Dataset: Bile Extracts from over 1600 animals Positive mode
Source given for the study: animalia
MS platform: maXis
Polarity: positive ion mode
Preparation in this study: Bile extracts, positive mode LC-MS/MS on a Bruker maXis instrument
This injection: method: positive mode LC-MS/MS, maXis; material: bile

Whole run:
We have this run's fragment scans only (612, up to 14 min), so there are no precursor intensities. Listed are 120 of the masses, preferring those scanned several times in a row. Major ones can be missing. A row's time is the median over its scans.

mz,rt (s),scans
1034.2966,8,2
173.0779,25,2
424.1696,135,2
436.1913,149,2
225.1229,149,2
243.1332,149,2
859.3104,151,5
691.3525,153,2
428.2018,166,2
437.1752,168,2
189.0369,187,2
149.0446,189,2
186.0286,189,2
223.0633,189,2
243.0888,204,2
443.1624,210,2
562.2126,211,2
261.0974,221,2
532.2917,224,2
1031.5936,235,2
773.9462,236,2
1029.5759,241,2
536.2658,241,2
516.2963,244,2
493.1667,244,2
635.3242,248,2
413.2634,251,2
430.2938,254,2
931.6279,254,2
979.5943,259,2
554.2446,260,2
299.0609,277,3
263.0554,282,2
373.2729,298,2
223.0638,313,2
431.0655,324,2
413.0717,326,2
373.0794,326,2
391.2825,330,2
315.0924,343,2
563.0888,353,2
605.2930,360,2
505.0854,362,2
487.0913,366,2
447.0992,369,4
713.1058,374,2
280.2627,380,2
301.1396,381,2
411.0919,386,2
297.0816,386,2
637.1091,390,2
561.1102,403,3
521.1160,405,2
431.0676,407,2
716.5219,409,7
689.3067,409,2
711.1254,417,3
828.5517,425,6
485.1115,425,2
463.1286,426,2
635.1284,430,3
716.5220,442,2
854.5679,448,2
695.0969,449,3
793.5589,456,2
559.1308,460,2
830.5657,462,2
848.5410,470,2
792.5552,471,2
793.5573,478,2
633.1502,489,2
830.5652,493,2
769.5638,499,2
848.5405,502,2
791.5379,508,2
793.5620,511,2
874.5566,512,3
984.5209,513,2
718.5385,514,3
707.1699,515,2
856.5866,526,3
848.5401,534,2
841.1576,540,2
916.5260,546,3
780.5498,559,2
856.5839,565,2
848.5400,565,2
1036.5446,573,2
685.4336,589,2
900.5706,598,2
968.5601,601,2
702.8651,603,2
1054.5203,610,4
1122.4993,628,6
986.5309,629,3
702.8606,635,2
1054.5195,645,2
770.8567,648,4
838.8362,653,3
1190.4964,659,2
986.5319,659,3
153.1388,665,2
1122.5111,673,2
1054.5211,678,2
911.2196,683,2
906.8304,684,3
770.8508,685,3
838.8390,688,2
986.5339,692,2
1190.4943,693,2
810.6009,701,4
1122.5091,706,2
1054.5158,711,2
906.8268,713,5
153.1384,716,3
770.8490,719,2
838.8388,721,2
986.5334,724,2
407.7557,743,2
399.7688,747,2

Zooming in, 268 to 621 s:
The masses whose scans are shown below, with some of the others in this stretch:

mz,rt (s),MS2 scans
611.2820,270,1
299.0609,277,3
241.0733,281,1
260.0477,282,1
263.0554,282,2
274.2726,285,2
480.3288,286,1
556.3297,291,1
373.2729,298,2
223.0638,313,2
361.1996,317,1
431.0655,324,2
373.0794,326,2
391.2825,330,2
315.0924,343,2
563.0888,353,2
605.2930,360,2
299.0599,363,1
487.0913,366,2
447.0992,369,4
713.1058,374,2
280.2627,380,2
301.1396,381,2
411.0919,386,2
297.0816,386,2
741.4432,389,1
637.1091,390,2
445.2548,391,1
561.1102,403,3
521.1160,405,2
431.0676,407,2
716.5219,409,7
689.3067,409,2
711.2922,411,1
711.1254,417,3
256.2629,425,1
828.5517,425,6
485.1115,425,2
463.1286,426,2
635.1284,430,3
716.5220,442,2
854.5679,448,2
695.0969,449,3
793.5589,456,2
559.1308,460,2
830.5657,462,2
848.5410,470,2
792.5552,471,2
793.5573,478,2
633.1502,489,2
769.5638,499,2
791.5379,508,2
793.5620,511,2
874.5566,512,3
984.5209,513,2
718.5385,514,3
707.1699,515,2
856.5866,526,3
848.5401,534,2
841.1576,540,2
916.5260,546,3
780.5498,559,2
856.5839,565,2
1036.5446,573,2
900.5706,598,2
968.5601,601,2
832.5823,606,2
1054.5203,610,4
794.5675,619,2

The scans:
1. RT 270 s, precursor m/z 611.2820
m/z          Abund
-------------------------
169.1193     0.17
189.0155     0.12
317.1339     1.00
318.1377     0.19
Ion formula probably C32H44NaO10+.
Peak formulas, by exact mass:
- 169.1193 C8H18NaO2+
- 189.0155 C8H6NaO4+

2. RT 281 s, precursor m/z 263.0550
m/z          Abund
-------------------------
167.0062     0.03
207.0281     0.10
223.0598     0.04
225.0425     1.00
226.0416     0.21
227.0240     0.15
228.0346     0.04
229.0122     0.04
Reads as siloxane background ion.

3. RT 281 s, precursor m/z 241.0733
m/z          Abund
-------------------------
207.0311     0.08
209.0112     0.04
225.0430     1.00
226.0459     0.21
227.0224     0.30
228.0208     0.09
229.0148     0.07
Reads as siloxane background ion.

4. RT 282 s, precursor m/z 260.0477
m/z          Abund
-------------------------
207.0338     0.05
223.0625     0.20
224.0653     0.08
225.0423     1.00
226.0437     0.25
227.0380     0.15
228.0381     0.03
Reads as siloxane background ion.

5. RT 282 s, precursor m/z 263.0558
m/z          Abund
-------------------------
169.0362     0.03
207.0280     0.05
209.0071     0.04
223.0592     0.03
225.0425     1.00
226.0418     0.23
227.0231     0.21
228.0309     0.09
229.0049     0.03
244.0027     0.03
Reads as siloxane background ion.

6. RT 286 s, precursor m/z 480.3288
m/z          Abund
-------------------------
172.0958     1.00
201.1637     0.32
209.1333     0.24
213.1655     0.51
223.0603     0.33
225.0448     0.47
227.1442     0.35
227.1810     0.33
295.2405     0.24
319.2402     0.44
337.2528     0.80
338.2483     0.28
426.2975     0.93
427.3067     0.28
[M+H]+ of C27H45NO6; probably Ala-CA, CC(NC(=O)CCC(C)C1CCC2C3C(O)CC4CC(O)CCC4(C)C3CC(O)C12C)C(=O)O or a near isomer. Class: Steroids and steroid derivatives.
Chance of each structure for C27H45NO6 [M+H]+:
- Ala-CA, CC(NC(=O)CCC(C)C1CCC2C3C(O)CC4CC(O)CCC4(C)C3CC(O)C12C)C(=O)O 21%
- CC(CCC(=O)NCCC(=O)O)C1CCC2C3C(O)CC4CC(O)CCC4(C)C3CC(O)C12C 9%
- Cholylsarcosine, CC(CCC(=O)N(C)CC(=O)O)C1CCC2C3C(O)CC4CC(O)CCC4(C)C3CC(O)C12C 4%
- not listed 66%
Peak formulas, by exact mass:
- 172.0958 C8H14NO3+
- 201.1637 C15H21+
- 209.1333 C16H17+
- 213.1655 C16H21+
- 223.0603 C11H11O5+
- 227.1442 C16H19O+
- 227.1810 C17H23+
- 319.2402 C24H31+
- 337.2528 C24H33O+
- 426.2975 C27H40NO3+ (loss of 3 H2O)
- 427.3067 C24H43O6+ (loss of C3H3N)

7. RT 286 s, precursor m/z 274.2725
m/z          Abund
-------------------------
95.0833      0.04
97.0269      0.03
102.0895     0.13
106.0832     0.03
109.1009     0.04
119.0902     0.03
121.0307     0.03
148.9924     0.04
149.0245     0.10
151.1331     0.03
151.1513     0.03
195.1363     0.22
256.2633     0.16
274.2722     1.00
Composition C16H36NO2+; not identified further. This scan alone may not settle the call.

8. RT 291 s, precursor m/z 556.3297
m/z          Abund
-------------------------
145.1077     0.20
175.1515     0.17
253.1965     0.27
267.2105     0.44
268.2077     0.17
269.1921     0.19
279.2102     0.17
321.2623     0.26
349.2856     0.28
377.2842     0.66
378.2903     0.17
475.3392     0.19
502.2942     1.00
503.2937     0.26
C29H50NO7S+; most likely C29H49NO7S as [M+H]+. No structure assigned.
Chance of each structure:
- CC(C=CCC(C)C1CCC2C3C(O)CC4CC(O)CCC4(C)C3CC(O)C12C)C(=O)NCCS(=O)(=O)O as [M+H]+ (in silico) 11%
- CC(CCC(O)C(C)C(=O)NCCS(=O)(=O)O)C1CCC2C3C(O)CC4CC(O)CCC4(C)C3CC(O)C12C as [M+H-H2O]+ 5%
- not listed 84%
Peak formulas, by exact mass:
- 175.1515 C10H23S+
- 279.2102 C21H27+
- 349.2856 C26H37+
- 475.3392 C29H47O5+ (loss of H3NO2S)
- 502.2942 C29H44NO4S+ (loss of 3 H2O)

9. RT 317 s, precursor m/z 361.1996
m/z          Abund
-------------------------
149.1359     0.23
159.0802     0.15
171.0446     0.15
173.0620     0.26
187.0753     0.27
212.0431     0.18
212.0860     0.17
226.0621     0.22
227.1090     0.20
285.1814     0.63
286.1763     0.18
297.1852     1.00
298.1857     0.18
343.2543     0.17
Ion formula probably C21H29O5+. Some main peaks are unassigned, so the spectrum may be mixed.

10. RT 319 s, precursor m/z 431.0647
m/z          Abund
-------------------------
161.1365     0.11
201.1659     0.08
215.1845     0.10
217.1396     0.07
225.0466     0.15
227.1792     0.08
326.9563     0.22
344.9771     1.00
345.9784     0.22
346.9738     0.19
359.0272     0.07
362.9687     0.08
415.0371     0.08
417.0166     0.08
Reads as inorganic or metal-containing ion. This scan alone may not settle the call.

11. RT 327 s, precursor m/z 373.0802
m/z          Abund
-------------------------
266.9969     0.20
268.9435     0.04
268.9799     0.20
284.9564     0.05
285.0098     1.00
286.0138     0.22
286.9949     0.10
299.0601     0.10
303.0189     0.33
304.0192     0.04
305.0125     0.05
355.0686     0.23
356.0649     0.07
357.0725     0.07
Reads as siloxane background ion.

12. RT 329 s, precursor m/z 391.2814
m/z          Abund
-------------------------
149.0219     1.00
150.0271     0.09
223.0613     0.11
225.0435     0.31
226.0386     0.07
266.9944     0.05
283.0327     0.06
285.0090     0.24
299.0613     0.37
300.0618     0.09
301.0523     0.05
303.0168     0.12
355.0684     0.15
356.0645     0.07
Ion formula probably C24H39O4+. This scan alone may not settle the call. Some main peaks are unassigned, so the spectrum may be mixed.

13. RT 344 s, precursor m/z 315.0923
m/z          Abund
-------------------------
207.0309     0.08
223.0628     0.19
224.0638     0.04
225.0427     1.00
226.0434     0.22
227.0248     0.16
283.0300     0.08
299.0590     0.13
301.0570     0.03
Reads as siloxane background ion.

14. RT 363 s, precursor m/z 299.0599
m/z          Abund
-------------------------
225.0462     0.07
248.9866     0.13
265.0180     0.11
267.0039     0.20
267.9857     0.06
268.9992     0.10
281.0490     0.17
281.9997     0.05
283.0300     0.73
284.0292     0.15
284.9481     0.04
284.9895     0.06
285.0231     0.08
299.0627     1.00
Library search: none. No formula scored well. Mass differences fit H2O to 281.0490.

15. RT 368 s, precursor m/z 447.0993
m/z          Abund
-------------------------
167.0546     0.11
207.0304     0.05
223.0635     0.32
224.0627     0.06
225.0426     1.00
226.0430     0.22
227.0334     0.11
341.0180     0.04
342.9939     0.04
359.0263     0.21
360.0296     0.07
Reads as siloxane background ion.

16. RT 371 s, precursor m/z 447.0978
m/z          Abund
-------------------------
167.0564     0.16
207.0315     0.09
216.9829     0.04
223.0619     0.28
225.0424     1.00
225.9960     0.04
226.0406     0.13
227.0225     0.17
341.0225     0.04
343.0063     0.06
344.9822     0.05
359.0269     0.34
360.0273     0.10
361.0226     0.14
Reads as siloxane background ion.

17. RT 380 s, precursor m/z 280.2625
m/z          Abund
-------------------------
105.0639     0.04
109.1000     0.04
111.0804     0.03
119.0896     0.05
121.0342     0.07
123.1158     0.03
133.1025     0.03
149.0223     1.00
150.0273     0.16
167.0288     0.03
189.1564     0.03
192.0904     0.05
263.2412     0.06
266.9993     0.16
Ion formula probably C18H34NO+. This spectrum alone may not be enough to confirm it. Some main peaks are unassigned, so the spectrum may be mixed.

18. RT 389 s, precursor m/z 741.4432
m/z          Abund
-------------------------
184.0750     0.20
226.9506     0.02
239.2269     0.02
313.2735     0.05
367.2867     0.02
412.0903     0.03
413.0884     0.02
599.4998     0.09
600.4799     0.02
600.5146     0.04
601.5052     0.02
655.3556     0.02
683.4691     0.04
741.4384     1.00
Ion formula probably C38H66N2O10P+.
Peak formulas, by exact mass:
- 655.3556 C34H56O10P+ (loss of C4H10N2)
- 741.4384 C38H66N2O10P+ (precursor)

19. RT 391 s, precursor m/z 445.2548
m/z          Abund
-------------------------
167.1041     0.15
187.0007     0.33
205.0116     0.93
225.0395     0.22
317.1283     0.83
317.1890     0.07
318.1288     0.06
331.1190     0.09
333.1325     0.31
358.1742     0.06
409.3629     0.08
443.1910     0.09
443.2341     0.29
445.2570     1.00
Ion formula probably C24H38NaO6+.

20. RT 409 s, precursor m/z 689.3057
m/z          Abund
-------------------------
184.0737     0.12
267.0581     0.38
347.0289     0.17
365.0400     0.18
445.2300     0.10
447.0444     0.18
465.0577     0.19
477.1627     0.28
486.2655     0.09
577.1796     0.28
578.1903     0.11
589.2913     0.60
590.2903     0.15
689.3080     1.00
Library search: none. No formula scored well.

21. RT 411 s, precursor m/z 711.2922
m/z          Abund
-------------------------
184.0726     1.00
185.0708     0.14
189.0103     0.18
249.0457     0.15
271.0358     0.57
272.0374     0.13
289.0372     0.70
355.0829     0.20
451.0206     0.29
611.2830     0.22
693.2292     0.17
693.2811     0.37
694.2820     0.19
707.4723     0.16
C37H44FN2O11+ fits the precursor's mass; [M+H]+ of C37H43FN2O11. Structure not assigned.
Peak formulas, by exact mass:
- 693.2811 C37H42FN2O10+ (loss of H2O)

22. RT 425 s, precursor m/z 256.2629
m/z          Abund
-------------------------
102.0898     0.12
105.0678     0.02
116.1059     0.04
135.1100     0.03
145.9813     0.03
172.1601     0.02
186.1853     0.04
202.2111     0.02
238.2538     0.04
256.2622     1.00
C16H34NO+; most likely C16H33NO as [M+H]+. No structure assigned.
Chance of each structure for C16H33NO [M+H]+:
- N-undecylpentanamide, CCCCCCCCCCCNC(=O)CCCC 38%
- N-(9-methyldecyl)pentanamide, CCCCC(=O)NCCCCCCCCC(C)C 6%
- N,N-dimethyltetradecanamide, CCCCCCCCCCCCCC(=O)N(C)C 3%
- not listed 53%
Peak formulas, by exact mass:
- 102.0898 C5H12NO+ (loss of C11H22)
- 116.1059 C6H14NO+ (loss of C10H20)
- 186.1853 C11H24NO+ (loss of C5H10)
- 238.2538 C16H32N+ (loss of H2O)
- 256.2622 C16H34NO+ (precursor)

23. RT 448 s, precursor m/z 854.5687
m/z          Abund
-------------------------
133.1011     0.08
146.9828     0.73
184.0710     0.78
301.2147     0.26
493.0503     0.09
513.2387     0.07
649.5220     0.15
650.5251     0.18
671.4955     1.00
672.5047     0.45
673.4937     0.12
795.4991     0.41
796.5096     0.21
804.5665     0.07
Composition C48H82NNaO8P+; not identified further. Class: Glycerophospholipids.
Peak formulas, by exact mass:
- 133.1011 C10H13+
- 513.2387 C27H39NaO6P+
- 795.4991 C45H73NaO8P+ (loss of C3H9N)

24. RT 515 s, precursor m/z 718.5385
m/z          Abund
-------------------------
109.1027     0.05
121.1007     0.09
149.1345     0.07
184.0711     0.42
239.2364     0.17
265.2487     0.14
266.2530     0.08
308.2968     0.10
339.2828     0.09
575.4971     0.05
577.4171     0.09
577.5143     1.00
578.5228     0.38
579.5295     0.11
Composition C39H77NO8P+; not identified further.
Peak formulas, by exact mass:
- 109.1027 C8H13+
- 121.1007 C9H13+
- 184.0711 C5H15NO4P+
- 239.2364 C16H31O+
- 308.2968 C20H38NO+
- 577.4171 C31H62O7P+ (loss of C8H15NO)
- 577.5143 C37H69O4+ (loss of C2H8NO4P)
- 578.5228 C33H73NO4P+ (loss of C6H4O4)

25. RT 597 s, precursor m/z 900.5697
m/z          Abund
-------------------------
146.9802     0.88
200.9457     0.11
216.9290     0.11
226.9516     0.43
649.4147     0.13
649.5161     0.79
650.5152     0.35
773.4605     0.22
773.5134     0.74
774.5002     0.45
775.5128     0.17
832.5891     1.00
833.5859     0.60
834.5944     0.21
Ion formula probably C49H84NNaO10P+. This ion alone may not settle the call.
Peak formulas, by exact mass:
- 146.9802 C2H5NaO4P+

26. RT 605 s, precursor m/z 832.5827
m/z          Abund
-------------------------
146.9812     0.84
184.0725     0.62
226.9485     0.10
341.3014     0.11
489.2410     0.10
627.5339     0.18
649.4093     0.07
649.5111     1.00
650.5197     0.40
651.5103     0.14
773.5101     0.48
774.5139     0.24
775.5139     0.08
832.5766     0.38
Ion formula probably C46H84NNaO8P+.
Peak formulas, by exact mass:
- 146.9812 C2H5NaO4P+
- 341.3014 C21H41O3+
- 773.5101 C43H75NaO8P+ (loss of C3H9N)
- 832.5766 C46H84NNaO8P+ (precursor)

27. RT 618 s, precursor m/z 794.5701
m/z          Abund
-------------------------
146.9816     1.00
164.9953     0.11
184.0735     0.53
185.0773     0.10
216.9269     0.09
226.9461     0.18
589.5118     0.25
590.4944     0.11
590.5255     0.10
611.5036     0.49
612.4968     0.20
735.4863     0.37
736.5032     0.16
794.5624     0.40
Ion formula probably C45H81NO8P+. Class: Glycerophospholipids.
Peak formulas, by exact mass:
- 164.9953 C4H6O5P+
- 735.4863 C42H72O8P+ (loss of C3H9N)
- 794.5624 C45H81NO8P+ (precursor)

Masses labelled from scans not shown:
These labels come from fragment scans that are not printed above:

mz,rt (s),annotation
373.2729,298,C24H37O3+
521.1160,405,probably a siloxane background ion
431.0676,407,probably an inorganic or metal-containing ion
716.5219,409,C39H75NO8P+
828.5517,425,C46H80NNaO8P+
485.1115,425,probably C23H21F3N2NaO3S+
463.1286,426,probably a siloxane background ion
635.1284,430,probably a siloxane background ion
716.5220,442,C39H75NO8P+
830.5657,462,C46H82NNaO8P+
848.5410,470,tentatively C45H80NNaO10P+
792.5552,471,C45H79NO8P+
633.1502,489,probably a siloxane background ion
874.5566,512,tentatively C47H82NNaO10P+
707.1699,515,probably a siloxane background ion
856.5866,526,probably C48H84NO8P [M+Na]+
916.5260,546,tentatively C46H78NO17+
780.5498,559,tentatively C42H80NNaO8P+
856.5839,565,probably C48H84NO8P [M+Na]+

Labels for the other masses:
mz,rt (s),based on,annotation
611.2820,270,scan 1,tentatively C32H44NaO10+
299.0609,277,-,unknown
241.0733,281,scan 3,probably a siloxane background ion
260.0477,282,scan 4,probably a siloxane background ion
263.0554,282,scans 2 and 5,probably a siloxane background ion
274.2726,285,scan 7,probably C16H36NO2+
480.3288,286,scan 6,"likely Ala-CA or an isomer, C27H45NO6 [M+H]+"
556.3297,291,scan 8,probably C29H49NO7S [M+H]+
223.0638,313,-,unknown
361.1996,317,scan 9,tentatively C21H29O5+ (the spectrum may be mixed)
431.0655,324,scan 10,probably an inorganic or metal-containing ion
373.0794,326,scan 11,probably a siloxane background ion
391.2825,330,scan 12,tentatively C24H39O4+ (the spectrum may be mixed)
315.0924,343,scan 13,probably a siloxane background ion
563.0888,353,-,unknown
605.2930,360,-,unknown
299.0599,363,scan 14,unknown
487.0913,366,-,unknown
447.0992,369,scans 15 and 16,probably a siloxane background ion
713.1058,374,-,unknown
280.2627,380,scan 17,tentatively C18H34NO+ (the spectrum may be mixed)
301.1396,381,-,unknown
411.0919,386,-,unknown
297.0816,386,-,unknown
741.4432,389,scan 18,tentatively C38H66N2O10P+
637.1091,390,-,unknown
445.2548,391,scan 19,tentatively C24H38NaO6+
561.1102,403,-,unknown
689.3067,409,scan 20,unknown
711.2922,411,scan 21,probably C37H43FN2O11 [M+H]+
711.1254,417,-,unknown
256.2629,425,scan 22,probably C16H33NO [M+H]+
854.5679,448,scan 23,C48H82NNaO8P+
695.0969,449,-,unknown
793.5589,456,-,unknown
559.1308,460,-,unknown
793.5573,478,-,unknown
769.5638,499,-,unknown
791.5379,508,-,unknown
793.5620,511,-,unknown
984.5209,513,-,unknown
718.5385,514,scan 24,C39H77NO8P+
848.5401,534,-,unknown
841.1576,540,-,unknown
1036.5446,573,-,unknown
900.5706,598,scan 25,tentatively C49H84NNaO10P+
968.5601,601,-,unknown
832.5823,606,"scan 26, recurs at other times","tentatively C46H84NNaO8P+ (perhaps background, or a peak's tail)"
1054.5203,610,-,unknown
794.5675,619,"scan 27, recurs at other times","tentatively C45H81NO8P+ (perhaps background, or a peak's tail)"